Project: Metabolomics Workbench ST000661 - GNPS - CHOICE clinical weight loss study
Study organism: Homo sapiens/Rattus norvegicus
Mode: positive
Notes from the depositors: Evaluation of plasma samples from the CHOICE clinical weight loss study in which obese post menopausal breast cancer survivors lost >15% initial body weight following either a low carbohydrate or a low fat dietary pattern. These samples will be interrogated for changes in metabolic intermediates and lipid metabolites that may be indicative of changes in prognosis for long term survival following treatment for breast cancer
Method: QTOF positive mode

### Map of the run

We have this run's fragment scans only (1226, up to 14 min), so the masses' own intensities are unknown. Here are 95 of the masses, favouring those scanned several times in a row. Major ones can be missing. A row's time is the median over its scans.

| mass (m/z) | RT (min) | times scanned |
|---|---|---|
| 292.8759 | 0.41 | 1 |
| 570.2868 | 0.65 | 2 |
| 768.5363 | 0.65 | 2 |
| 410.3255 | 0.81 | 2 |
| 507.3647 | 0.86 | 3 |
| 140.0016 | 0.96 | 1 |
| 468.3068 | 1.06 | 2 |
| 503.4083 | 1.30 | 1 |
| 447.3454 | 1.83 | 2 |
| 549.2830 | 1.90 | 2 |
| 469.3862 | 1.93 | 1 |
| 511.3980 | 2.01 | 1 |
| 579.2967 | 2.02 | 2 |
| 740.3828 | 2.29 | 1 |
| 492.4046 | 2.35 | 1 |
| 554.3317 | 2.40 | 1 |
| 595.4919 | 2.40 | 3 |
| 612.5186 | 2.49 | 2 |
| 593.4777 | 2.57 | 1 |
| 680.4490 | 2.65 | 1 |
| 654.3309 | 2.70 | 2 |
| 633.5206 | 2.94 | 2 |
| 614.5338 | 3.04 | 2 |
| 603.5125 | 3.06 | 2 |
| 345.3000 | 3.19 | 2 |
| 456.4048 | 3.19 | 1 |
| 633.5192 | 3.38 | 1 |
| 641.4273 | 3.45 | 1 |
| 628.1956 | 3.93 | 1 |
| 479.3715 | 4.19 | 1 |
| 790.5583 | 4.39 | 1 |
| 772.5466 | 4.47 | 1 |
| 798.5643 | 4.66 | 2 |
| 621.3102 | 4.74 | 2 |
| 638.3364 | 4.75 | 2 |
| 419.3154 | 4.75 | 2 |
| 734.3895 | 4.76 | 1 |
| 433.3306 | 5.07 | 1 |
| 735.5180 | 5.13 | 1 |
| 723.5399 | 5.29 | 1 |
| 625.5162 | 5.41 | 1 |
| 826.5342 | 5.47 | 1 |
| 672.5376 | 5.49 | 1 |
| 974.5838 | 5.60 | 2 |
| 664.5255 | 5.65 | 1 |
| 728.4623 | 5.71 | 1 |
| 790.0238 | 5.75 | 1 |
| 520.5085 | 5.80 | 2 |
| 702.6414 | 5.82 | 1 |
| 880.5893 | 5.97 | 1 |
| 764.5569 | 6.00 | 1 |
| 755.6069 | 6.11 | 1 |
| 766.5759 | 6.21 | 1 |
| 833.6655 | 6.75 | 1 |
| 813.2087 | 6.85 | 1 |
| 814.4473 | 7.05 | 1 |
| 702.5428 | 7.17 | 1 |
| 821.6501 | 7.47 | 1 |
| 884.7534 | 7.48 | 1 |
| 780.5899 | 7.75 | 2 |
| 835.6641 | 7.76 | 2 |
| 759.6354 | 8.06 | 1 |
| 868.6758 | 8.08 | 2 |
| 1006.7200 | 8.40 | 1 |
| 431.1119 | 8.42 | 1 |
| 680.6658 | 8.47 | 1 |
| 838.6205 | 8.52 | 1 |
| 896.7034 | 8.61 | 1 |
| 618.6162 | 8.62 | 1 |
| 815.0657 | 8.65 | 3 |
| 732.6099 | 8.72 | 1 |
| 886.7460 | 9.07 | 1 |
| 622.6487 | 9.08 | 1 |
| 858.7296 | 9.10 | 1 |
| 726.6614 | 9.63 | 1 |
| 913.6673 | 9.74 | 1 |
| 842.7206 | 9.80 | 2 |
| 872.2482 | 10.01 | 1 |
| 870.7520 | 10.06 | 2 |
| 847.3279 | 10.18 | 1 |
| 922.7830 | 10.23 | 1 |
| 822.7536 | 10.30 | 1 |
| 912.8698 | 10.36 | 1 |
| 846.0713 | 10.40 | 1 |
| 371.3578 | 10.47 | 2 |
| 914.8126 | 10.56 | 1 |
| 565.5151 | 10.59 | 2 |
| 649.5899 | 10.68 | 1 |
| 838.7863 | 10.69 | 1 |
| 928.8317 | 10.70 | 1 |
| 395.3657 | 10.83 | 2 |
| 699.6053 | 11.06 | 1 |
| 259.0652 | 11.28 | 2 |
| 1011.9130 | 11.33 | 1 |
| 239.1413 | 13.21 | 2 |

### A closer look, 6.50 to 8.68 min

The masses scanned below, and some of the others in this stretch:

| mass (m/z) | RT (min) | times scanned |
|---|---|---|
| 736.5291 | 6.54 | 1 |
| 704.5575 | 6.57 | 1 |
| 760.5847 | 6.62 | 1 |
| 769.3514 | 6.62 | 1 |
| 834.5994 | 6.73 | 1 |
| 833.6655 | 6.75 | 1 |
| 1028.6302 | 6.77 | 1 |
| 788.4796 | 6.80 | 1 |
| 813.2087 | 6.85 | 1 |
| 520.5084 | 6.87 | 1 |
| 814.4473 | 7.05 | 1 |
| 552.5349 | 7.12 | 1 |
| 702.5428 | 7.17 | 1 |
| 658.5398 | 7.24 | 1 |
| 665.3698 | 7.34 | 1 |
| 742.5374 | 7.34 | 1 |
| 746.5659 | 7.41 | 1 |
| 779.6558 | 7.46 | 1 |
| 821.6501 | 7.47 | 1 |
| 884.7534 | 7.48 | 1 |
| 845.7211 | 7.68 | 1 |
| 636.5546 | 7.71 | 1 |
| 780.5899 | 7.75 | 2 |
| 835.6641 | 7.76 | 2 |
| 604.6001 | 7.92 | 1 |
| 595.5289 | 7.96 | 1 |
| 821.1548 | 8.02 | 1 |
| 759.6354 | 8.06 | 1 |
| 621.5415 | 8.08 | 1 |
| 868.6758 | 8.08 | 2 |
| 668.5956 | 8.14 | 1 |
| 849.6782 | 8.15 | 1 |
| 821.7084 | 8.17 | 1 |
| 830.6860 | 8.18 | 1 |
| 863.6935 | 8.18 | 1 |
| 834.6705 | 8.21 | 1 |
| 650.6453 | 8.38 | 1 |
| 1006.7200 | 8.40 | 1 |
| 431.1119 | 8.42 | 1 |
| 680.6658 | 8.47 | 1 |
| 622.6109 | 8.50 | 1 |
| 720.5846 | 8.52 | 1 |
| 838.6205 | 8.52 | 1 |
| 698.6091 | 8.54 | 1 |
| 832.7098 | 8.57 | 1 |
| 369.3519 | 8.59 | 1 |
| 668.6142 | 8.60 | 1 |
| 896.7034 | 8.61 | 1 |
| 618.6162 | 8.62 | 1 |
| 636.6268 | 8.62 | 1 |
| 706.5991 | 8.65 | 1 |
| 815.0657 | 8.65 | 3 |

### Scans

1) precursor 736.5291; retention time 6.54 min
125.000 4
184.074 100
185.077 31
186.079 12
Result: C42H75NO7P+; most likely C42H74NO7P as [M+H]+. No structure assigned. Class: Glycerophospholipids.
Peak assignments:
184.074 C5H15NO4P+
125.000 C2H6O4P+

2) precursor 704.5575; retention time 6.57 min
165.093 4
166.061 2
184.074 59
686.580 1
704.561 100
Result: C39H79NO7P+; most likely C39H78NO7P as [M+H]+. No structure assigned. Class: Glycerophospholipids.
Peak assignments:
704.561 precursor
184.074 C5H15NO4P+

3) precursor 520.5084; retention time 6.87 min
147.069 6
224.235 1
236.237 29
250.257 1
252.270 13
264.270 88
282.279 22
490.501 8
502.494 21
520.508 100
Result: Lipid: Cer 34:1;O2 (C34H67NO3, [M+H-H2O]+). Sum composition; the individual chains are not resolved.
Peak assignments:
520.508 precursor
490.501 C33H64NO+ (CH2O lost)
282.279 C18H36NO+
264.270 C18H34N+
252.270 C17H34N+
236.237 C16H30N+

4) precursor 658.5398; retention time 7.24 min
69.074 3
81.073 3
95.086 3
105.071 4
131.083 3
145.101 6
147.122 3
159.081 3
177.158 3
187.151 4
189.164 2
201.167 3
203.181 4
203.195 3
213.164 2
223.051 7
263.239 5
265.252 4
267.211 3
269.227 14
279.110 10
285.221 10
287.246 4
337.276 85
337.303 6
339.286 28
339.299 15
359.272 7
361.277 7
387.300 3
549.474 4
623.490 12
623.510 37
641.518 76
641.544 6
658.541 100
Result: Ion formula C41H72NO5+; adduct and structure open. Class: Glycerolipids.
Peak assignments:
658.541 precursor
641.518 C41H69O5+ (NH3 lost)
359.272 C27H35+
337.276 C24H35N+•
285.221 C20H29O+
279.110 C14H17NO5+•
269.227 C20H29+
265.252 C18H33O+
145.101 C11H13+

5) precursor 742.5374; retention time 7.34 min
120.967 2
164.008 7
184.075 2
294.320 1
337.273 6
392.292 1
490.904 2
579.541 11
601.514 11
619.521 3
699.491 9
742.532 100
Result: Ion formula C39H78NNaO8P+; adduct and structure open. Class: Glycerophospholipids.
Peak assignments:
742.532 precursor
699.491 C37H73NaO8P+ (C2H5N lost)
619.521 C37H73NaO3P+ (C2H5NO5 lost)
601.514 C37H70NaO4+ (C2H8NO4P lost)
164.008 C2H8NNaO4P+

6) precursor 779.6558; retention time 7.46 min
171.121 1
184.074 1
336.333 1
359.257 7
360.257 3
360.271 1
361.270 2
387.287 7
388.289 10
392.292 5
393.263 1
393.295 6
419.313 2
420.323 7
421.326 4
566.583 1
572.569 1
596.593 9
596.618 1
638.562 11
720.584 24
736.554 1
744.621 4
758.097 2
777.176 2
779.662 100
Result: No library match. No formula scored well. Precursor loses H2O + NH3 to 744.621, C3H9N to 720.584.

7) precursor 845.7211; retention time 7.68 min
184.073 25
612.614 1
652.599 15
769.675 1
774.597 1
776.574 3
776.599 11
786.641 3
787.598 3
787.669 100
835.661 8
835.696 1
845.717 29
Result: Best ion formula, uncertain: C48H97N2O9+. This ion alone may not settle the call.
Peak assignments:
845.717 precursor
787.669 C46H91O9+ (C2H6N2 lost)

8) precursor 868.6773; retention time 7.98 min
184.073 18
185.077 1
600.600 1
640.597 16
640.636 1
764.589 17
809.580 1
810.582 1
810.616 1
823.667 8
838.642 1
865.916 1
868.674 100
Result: Lipid: PC 42:3 (C50H94NO8P, [M+H]+).
Peak assignments:
868.674 precursor
764.589 C49H81O4P+•
184.073 C5H15NO4P+

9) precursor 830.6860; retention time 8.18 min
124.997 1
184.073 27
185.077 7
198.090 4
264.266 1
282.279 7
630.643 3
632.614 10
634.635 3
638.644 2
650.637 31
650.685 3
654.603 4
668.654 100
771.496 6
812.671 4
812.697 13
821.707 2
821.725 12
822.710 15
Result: Best ion formula, uncertain: C51H92NO7+.
Peak assignments:
668.654 C42H86NO4+ (C9H6O3 lost)
654.603 C40H80NO5+ (C11H12O2 lost)
650.637 C46H82O+•
632.614 C45H78N+ (C6H14O7 lost)
282.279 C18H36NO+

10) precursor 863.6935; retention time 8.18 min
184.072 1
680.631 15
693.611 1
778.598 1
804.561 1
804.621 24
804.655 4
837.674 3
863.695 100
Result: [M+Na]+ of SM 44:2;O2, C49H97N2O6P.
Peak assignments:
863.695 precursor
804.621 C46H88NNaO6P+ (C3H9N lost)

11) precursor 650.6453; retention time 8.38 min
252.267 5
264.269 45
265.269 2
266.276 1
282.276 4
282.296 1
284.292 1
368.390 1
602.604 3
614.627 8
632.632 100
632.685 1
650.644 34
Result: Level 3: C42H83NO3 | [M+H]+ | Cer 18:1;O2/24:0 or isomer. Double-bond positions are not determined. Class: ceramide.
Peak assignments:
650.644 precursor
632.632 C42H82NO2+ (H2O lost)
614.627 C42H80NO+ (2 H2O lost)
264.269 C18H34N+

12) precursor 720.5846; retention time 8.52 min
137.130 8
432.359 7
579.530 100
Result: Best ion formula, uncertain: C45H79NNaO4+. This ion alone may not settle the call.
Peak assignments:
579.530 C35H72NaO4+ (C10H7N lost)
432.359 C29H47NNa+

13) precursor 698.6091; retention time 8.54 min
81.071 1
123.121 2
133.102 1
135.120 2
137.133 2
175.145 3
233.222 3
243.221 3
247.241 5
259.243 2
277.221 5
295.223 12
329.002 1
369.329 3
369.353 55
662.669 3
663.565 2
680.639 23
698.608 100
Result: Best ion formula, uncertain: C45H80NO4+. This scan alone may not settle the call.
Peak assignments:
698.608 precursor
369.353 C27H45+
247.241 C18H31+

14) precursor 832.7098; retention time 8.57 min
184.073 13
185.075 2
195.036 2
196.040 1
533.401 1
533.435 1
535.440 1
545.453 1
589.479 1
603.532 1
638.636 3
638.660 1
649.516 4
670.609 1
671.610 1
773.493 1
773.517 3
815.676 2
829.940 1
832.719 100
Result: Level 3: PC O-40:0 | C48H98NO7P | [M+H]+.
Peak assignments:
832.719 precursor
671.610 C41H84O4P+ (C7H15NO3 lost)
649.516 C36H74O7P+ (C12H25N lost)
638.660 C45H84N+
533.435 C30H62O5P+
184.073 C5H15NO4P+

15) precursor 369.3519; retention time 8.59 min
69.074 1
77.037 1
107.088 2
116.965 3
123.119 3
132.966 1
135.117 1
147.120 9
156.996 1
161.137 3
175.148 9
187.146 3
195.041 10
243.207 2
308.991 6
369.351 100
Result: Ion formula C27H45+; adduct and structure open. This scan alone may not settle the call.

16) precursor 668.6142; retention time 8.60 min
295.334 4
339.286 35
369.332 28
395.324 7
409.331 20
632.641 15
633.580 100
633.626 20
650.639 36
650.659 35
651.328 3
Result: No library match. No formula scored well. Precursor loses H2O + NH3 to 633.580, HCl to 632.641.

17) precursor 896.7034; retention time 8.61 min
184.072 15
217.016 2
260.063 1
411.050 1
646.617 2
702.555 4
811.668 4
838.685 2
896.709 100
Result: phosphatidylcholine; PC 44:3; C52H98NO8P; [M+H]+. Only the total of carbons and double bonds is known.
Peak assignments:
896.709 precursor
838.685 C50H95O7P+•
184.072 C5H15NO4P+

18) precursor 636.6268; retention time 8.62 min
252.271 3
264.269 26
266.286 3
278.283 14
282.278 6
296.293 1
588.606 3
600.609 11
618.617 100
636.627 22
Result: C41H82NO3+; most likely C41H81NO3 as [M+H]+. No structure assigned. Class: Sphingolipids.
Peak assignments:
636.627 precursor
618.617 C41H80NO2+ (H2O lost)
600.609 C41H78NO+ (2 H2O lost)
282.278 C18H36NO+
264.269 C18H34N+

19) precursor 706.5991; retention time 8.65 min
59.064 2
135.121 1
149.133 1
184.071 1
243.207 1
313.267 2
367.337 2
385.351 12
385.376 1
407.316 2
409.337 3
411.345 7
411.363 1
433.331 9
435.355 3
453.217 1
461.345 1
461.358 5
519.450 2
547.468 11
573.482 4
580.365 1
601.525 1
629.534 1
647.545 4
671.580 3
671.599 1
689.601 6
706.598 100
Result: Ion formula C43H80NO6+; adduct and structure open. This scan alone may not settle the call.

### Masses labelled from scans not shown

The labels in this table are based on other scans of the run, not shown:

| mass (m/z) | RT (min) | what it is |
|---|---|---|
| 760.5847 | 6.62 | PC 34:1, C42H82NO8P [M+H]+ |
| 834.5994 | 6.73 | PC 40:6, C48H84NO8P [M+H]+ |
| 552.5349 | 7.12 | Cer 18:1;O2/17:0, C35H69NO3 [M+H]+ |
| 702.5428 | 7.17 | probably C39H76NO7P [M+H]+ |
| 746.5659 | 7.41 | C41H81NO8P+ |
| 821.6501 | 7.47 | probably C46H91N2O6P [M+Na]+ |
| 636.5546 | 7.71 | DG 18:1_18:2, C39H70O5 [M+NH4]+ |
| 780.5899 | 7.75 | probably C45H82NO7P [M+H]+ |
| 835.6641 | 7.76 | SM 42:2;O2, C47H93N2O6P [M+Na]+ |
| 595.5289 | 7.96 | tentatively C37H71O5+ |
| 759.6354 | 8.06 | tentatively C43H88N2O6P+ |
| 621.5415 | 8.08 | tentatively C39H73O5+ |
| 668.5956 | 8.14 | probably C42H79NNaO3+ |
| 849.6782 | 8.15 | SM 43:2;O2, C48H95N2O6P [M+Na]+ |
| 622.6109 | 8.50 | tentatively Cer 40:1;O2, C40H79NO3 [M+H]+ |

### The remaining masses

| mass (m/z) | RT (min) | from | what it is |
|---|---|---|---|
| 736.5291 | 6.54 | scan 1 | probably C42H74NO7P [M+H]+ |
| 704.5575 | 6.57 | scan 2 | probably C39H78NO7P [M+H]+ |
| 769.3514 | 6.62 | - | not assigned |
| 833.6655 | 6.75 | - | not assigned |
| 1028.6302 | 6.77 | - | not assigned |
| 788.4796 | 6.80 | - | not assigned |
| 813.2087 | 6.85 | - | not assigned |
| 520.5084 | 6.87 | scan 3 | Cer 34:1;O2, C34H67NO3 [M+H-H2O]+ |
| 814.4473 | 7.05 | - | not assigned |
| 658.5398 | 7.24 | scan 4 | C41H72NO5+ |
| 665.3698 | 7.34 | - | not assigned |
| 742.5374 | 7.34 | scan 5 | C39H78NNaO8P+ |
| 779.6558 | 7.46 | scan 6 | not assigned |
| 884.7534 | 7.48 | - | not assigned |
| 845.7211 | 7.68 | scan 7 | tentatively C48H97N2O9+ |
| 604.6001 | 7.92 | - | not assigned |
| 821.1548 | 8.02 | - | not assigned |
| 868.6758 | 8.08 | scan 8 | PC 42:3, C50H94NO8P [M+H]+ |
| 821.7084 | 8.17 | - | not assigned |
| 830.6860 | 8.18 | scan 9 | tentatively C51H92NO7+ |
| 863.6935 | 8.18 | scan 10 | SM 44:2;O2, C49H97N2O6P [M+Na]+ |
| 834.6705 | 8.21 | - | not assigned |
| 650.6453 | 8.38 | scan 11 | tentatively Cer 18:1;O2/24:0 or an isomer, C42H83NO3 [M+H]+ |
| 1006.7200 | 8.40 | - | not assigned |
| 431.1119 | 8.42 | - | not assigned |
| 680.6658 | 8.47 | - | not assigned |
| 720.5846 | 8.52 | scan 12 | tentatively C45H79NNaO4+ |
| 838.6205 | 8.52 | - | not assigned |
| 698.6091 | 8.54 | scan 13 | tentatively C45H80NO4+ |
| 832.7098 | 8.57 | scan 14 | PC O-40:0, C48H98NO7P [M+H]+ |
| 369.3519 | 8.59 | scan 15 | probably C27H45+ |
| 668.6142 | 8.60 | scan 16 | not assigned |
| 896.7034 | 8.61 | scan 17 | PC 44:3, C52H98NO8P [M+H]+ |
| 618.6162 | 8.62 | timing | probably [M+H-H2O]+ of the molecule that gives 636.6268 (C41H81NO3) |
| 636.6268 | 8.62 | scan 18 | probably C41H81NO3 [M+H]+ |
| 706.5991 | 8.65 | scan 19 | probably C43H80NO6+ |
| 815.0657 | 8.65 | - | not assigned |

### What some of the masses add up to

- At 8.62 min, 2 masses probably come from one molecule, C41H81NO3: 636.6268 [M+H]+ and 618.6162 [M+H-H2O]+.